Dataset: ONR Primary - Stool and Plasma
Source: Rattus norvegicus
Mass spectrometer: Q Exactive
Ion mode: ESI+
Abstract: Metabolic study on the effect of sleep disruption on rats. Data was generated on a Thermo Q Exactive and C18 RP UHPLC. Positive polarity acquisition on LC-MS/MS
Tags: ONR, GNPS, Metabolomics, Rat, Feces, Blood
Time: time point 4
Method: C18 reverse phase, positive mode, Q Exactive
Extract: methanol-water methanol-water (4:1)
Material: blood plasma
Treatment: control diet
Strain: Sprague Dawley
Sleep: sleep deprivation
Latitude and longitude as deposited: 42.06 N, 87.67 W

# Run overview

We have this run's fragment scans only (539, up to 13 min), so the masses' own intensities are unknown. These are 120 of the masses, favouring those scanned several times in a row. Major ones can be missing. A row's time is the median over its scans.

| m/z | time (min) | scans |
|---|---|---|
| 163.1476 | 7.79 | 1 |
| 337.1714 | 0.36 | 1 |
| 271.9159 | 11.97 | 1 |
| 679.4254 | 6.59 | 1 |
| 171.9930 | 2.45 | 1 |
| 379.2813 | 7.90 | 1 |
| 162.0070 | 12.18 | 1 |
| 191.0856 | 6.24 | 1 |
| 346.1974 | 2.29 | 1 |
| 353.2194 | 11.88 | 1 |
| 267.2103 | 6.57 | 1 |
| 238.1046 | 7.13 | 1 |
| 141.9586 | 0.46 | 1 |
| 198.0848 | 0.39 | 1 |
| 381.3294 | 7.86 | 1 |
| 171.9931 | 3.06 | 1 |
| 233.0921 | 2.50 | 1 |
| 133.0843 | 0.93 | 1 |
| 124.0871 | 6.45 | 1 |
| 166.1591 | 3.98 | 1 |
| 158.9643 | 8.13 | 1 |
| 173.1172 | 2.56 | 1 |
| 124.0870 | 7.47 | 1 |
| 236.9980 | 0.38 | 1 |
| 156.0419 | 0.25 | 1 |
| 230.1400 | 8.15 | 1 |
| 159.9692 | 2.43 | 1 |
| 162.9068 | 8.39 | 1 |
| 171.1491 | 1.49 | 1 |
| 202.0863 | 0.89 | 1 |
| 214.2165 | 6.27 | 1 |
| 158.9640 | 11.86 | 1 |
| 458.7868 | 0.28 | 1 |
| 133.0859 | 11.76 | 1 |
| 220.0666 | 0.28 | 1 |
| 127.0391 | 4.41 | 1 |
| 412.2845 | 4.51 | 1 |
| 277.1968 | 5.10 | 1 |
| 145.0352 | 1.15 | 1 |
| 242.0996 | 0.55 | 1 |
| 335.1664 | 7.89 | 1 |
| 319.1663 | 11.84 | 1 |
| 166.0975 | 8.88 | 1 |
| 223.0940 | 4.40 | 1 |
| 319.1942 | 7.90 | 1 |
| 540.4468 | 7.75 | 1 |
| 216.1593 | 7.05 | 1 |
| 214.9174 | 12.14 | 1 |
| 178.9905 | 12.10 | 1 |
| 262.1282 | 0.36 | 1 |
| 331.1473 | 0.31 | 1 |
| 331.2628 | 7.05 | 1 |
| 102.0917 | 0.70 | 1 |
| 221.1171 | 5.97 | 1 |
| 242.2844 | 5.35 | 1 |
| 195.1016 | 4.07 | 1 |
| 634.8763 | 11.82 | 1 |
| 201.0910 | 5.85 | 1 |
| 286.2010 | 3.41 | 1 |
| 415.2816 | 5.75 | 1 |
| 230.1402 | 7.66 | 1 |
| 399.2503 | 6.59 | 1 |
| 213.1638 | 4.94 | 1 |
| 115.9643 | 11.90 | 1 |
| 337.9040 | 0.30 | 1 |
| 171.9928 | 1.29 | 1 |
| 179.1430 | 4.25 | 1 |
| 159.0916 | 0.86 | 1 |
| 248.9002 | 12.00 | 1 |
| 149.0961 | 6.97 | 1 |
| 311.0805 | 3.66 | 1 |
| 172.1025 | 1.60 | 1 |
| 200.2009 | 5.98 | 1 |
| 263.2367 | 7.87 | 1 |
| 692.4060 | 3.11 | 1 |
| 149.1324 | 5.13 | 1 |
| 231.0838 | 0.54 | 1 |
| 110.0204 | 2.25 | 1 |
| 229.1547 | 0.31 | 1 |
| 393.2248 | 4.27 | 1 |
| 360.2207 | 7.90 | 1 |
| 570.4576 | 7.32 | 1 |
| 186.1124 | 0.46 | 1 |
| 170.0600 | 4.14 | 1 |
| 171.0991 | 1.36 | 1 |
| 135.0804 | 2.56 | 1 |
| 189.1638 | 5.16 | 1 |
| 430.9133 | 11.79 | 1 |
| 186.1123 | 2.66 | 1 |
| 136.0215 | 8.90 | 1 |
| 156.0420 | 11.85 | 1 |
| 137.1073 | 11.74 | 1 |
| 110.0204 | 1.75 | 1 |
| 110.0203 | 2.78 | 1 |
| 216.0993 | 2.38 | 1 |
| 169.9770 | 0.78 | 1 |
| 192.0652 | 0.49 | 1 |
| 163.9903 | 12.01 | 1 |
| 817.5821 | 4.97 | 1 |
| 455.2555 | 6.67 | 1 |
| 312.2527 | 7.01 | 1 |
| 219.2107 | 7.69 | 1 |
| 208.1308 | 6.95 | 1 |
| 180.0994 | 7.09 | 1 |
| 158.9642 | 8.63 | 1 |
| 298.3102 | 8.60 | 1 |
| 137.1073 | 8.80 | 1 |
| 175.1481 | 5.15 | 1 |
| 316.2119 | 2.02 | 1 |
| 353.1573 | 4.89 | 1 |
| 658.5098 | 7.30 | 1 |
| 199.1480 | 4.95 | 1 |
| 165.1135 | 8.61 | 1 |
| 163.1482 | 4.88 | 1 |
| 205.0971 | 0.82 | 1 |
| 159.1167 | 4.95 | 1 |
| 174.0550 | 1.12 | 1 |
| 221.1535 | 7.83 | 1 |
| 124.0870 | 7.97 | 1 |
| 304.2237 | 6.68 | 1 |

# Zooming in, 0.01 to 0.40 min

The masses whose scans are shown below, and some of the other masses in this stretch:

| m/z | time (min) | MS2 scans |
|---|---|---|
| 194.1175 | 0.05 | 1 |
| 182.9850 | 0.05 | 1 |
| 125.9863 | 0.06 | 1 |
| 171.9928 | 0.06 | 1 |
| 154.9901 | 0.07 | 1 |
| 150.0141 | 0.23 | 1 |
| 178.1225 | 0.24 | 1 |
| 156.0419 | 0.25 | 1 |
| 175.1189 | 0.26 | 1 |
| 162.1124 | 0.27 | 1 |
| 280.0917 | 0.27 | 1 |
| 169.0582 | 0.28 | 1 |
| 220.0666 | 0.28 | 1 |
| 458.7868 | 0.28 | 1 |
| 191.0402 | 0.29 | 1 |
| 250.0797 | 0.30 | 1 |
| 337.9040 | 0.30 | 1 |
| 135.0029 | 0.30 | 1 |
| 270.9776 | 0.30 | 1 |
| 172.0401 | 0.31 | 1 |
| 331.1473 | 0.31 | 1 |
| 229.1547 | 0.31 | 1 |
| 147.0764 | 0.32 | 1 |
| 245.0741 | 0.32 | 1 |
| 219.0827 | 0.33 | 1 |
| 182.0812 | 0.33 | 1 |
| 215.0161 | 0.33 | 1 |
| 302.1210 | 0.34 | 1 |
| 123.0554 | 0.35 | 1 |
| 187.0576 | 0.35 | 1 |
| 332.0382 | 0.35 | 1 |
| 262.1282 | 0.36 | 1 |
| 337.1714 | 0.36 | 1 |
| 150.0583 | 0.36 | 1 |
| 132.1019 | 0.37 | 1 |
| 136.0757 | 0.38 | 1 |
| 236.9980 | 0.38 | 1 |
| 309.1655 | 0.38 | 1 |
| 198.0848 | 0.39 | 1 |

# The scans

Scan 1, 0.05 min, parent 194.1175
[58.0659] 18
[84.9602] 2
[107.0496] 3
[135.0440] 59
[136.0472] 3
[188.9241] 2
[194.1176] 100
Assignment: Neutral losses: C3H9N to 135.0440. [M]+ of C11H16NO2; best candidate, uncertain: (4-carboxyphenyl)methyl-trimethylazanium, C[N+](C)(C)Cc1ccc(C(=O)O)cc1. Estimated probability 0.57.
Possible structures for C11H16NO2 [M]+ (probability): (4-carboxyphenyl)methyl-trimethylazanium, C[N+](C)(C)Cc1ccc(C(=O)O)cc1: 0.57; (3-carboxyphenyl)methyl-trimethylazanium, C[N+](C)(C)Cc1cccc(C(=O)O)c1: 0.06; not listed: 0.37

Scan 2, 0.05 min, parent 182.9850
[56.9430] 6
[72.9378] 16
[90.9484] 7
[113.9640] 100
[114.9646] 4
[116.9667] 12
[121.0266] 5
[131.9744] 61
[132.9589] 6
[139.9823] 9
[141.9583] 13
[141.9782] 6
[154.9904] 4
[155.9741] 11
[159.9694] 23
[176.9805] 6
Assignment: Likely inorganic or metal-containing ion. Estimated probability 0.80.

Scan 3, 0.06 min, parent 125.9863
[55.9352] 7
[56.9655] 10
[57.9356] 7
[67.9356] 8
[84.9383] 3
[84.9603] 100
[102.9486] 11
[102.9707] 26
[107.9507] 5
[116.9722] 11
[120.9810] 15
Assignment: Likely inorganic or metal-containing ion. Estimated probability 0.80.

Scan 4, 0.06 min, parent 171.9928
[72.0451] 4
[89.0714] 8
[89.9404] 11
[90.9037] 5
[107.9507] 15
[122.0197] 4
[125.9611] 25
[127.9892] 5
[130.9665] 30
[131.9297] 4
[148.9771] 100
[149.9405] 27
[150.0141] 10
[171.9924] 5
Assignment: Likely inorganic or metal-containing ion. Estimated probability 0.80.

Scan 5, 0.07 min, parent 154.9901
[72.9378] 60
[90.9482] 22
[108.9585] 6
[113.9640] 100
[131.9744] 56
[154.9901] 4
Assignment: Likely inorganic or metal-containing ion. Estimated probability 0.80.

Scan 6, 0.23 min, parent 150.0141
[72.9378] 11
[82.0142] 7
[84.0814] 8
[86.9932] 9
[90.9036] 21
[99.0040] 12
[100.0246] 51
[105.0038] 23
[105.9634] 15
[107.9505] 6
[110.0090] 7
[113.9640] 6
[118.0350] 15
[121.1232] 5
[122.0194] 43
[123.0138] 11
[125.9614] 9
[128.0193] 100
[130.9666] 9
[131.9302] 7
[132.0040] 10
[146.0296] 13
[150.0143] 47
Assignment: Reads as magnesium adduct ion (MgC4H7O3Na+). Estimated probability 0.59.

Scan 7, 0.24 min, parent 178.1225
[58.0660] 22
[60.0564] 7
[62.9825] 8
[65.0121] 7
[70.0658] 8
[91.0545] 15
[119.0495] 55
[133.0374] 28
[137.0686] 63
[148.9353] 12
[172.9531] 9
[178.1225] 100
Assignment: Neutral losses: C3H9N to 119.0495. Tentative composition C11H16NO+.

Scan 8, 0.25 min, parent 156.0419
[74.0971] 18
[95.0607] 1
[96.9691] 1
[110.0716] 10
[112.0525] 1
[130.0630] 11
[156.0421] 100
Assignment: No formula scored well. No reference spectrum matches.

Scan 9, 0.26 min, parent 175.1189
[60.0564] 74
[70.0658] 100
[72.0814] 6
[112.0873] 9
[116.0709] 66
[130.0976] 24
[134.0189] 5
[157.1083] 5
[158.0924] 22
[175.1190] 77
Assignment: Neutral losses: NH3 to 158.0924, CH3NO to 130.0976. [M+H]+ of C6H14N4O2; best candidate, uncertain: Arginine, NC(N)=NCCCC(N)C(=O)O. Estimated probability 0.70. Class: Carboxylic acids and derivatives.
Possible structures for C6H14N4O2 [M+H]+ (probability): Arginine, NC(N)=NCCCC(N)C(=O)O: 0.70; not listed: 0.30

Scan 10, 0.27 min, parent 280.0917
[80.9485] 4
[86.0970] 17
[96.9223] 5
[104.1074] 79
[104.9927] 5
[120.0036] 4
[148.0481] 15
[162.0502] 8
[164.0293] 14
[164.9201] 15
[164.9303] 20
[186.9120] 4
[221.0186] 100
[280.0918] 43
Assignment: Neutral losses: C3H9N to 221.0186. Likely Glycero-3-phosphocholine, C[N+](C)(C)CCOP(=O)([O-])OCC(O)CO (C8H20NO6P, [M+Na]+). Estimated probability 0.86. Class: Glycerophospholipids.
Possible structures for C8H20NO6P [M+Na]+ (probability): Glycero-3-phosphocholine, C[N+](C)(C)CCOP(=O)([O-])OCC(O)CO: 0.86; beta-glycerylphosphocholine, C[N+](C)(C)CCOP(=O)([O-])OC(CO)CO: 0.03; not listed: 0.11

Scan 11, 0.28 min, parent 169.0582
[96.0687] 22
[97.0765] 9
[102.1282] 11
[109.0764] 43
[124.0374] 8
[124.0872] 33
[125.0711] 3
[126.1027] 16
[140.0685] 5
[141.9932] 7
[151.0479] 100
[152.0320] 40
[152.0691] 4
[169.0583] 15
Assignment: Glutamine, NC(=O)CCC(N)C(=O)O; C5H10N2O3, [M+Na]+. No standard was run. Estimated probability 0.92.
Possible structures for C5H10N2O3 [M+Na]+ (probability): Glutamine, NC(=O)CCC(N)C(=O)O: 0.92; not listed: 0.08

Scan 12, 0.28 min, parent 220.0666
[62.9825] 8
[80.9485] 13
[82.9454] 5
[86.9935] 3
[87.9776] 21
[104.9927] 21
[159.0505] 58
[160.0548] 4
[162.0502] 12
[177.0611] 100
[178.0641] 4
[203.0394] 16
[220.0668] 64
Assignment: Neutral losses: NH3 to 203.0394, HNCO to 177.0611. No formula scored well. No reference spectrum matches.

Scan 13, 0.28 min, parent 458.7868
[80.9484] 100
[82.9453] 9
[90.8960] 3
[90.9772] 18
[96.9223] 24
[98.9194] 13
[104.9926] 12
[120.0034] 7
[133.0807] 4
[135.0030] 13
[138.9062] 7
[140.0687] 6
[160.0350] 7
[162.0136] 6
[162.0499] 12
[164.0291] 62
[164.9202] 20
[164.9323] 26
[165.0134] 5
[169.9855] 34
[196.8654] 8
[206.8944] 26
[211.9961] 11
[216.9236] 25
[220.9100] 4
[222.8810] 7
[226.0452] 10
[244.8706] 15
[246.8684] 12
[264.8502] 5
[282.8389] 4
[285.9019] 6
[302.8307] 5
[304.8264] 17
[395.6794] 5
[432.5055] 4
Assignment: Likely inorganic or metal-containing ion. Estimated probability 0.80.

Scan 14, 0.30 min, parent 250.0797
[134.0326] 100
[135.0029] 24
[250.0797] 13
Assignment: [M+Na]+ of C9H13N3O4; a weak lead is Deoxycytidine, N=c1ccn(C2CC(O)C(CO)O2)c(O)n1 or something close to it. Estimated probability 0.56.
Possible structures for C9H13N3O4 [M+Na]+ (probability): Deoxycytidine, N=c1ccn(C2CC(O)C(CO)O2)c(O)n1: 0.49; not listed: 0.51

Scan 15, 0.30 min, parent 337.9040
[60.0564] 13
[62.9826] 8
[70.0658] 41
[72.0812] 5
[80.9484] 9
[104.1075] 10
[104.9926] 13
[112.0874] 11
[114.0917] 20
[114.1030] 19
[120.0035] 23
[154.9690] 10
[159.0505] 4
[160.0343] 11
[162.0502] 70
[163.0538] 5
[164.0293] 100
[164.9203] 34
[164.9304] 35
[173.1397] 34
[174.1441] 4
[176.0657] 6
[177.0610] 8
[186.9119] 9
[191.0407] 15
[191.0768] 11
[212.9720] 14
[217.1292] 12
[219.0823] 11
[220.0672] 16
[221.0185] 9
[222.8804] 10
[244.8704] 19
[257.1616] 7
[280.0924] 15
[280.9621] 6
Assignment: Low-mass fragments fit 114.1030 C5H12N3+, 114.0917 C6H12NO+, 112.0874 C5H10N3+, 104.1075 C5H14NO+. No formula scored well. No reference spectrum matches.

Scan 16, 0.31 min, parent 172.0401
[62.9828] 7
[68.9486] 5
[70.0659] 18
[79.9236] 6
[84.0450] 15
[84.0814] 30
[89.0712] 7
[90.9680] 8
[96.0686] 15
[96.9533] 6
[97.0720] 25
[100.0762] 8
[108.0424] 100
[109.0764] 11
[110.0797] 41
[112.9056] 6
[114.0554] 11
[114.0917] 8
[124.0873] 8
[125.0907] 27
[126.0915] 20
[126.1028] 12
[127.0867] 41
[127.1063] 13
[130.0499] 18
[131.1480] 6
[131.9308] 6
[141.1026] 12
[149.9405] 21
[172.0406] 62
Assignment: Ion formula C5H11NNaO2S+; adduct and structure open. This ion alone may not settle the call.

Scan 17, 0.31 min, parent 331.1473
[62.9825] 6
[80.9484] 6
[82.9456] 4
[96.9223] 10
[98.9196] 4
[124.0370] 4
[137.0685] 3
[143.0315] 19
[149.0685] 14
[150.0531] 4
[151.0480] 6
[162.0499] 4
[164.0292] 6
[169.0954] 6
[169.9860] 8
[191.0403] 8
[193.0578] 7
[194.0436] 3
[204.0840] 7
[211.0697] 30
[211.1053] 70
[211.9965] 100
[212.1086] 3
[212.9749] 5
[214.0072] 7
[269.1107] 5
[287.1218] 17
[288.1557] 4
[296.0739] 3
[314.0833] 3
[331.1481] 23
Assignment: Ion C12H24N2NaO7+, likely [M+Na]+ of C12H24N2O7; structure open. This ion alone may not settle the call. Estimated probability 0.88.

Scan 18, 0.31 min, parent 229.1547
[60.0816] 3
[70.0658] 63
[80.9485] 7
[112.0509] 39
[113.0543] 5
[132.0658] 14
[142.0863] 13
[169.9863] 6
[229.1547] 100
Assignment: [M]+ of C11H21N2O3; best candidate, uncertain: Tmap, CC(C(=O)N1CCCC1C(=O)[O-])[N+](C)(C)C. Estimated probability 0.70.
Possible structures for C11H20N2O3 [M]+ (probability): Tmap, CC(C(=O)N1CCCC1C(=O)[O-])[N+](C)(C)C: 0.70; not listed: 0.30

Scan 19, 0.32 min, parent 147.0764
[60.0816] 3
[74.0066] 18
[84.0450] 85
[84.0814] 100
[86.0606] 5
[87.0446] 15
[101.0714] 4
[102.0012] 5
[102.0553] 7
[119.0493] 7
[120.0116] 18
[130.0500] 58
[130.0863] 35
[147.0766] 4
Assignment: Appears at about the same time as scan 11, and the two masses fit one molecule, C5H10N2O3, as [M+Na]+ there and [M+H]+ here. So this ion is probably C5H11N2O3+.

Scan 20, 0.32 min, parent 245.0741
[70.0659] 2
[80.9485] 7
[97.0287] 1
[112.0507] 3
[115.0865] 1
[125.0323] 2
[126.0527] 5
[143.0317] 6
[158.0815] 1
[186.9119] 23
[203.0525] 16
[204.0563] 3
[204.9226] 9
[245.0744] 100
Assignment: Ion C7H14N2NaO6+, likely [M+Na]+ of C7H14N2O6; structure open.

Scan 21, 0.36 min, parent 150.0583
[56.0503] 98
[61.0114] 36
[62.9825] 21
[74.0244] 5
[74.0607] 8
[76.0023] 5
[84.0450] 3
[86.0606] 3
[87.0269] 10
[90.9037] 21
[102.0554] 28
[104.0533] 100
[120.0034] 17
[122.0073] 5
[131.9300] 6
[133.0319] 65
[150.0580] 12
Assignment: [M+H]+, C5H11NO2S, CSCCC(N)C(=O)O, Methionine [level 2]

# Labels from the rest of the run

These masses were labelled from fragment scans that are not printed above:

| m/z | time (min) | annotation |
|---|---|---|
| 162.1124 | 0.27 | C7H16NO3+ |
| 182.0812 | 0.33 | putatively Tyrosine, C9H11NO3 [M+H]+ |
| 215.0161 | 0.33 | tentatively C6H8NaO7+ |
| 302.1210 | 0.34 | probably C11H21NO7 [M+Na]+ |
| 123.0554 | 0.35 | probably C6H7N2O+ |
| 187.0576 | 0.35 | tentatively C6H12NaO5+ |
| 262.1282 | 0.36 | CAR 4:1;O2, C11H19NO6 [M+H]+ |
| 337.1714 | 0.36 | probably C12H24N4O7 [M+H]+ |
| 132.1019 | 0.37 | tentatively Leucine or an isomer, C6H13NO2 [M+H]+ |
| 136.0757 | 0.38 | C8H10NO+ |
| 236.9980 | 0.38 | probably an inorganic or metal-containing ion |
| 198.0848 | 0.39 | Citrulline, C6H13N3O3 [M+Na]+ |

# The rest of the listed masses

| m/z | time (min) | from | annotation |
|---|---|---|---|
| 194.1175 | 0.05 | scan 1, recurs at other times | tentatively (4-carboxyphenyl)methyl-trimethylazanium, C11H16NO2 [M]+, usually a lab contaminant (perhaps background, or a peak's tail) |
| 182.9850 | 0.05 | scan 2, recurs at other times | probably an inorganic or metal-containing ion (perhaps background, or a peak's tail) |
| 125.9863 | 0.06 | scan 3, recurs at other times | probably an inorganic or metal-containing ion (perhaps background, or a peak's tail) |
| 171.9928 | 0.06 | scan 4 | probably an inorganic or metal-containing ion |
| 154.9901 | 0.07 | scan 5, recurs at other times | probably an inorganic or metal-containing ion (perhaps background, or a peak's tail) |
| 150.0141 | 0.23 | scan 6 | probably a magnesium adduct ion |
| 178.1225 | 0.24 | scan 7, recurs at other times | tentatively C11H16NO+ (perhaps background, or a peak's tail) |
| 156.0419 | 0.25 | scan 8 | unknown |
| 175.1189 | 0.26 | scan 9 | tentatively Arginine, C6H14N4O2 [M+H]+ |
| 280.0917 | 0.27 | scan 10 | likely Glycero-3-phosphocholine, C8H20NO6P [M+Na]+ |
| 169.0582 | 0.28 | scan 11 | Glutamine, C5H10N2O3 [M+Na]+ |
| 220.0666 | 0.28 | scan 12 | unknown |
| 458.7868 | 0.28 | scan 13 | probably an inorganic or metal-containing ion |
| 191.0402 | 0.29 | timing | probably [M+2Na-H]+ of the molecule that gives 169.0582 (Glutamine) |
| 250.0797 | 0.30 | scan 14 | tentatively Deoxycytidine or an isomer, C9H13N3O4 [M+Na]+ |
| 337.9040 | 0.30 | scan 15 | unknown |
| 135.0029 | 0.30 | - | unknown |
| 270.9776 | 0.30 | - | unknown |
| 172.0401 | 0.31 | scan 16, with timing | probably [M+Na]+ of the molecule that gives 150.0583 (putatively Methionine) |
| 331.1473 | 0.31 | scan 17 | probably C12H24N2O7 [M+Na]+ |
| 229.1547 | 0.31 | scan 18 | tentatively Tmap, C11H21N2O3 [M]+ |
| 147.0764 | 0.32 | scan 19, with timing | probably [M+H]+ of the molecule that gives 169.0582 (Glutamine) |
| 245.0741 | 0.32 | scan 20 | probably C7H14N2O6 [M+Na]+ |
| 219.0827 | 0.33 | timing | probably [M+2Na-H]+ of the molecule that gives 175.1189 (tentatively Arginine) |
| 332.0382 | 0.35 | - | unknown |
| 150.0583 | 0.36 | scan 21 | putatively Methionine, C5H11NO2S [M+H]+ |
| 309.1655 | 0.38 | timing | probably [M+H]+ of the molecule that gives 331.1473 (C12H24N2O7) |

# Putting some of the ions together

- At 0.26 min, 2 masses probably come from one molecule, tentatively Arginine (C6H14N4O2): 175.1189 [M+H]+ and 219.0827 [M+2Na-H]+.
- At 0.28 min, 3 masses probably come from one molecule, Glutamine (C5H10N2O3): 169.0582 [M+Na]+, 147.0764 [M+H]+ and 191.0402 [M+2Na-H]+.
- At 0.31 min, 2 masses probably come from one molecule, C12H24N2O7: 331.1473 [M+Na]+ and 309.1655 [M+H]+.
- At 0.36 min, 2 masses probably come from one molecule, putatively Methionine (C5H11NO2S): 150.0583 [M+H]+ and 172.0401 [M+Na]+.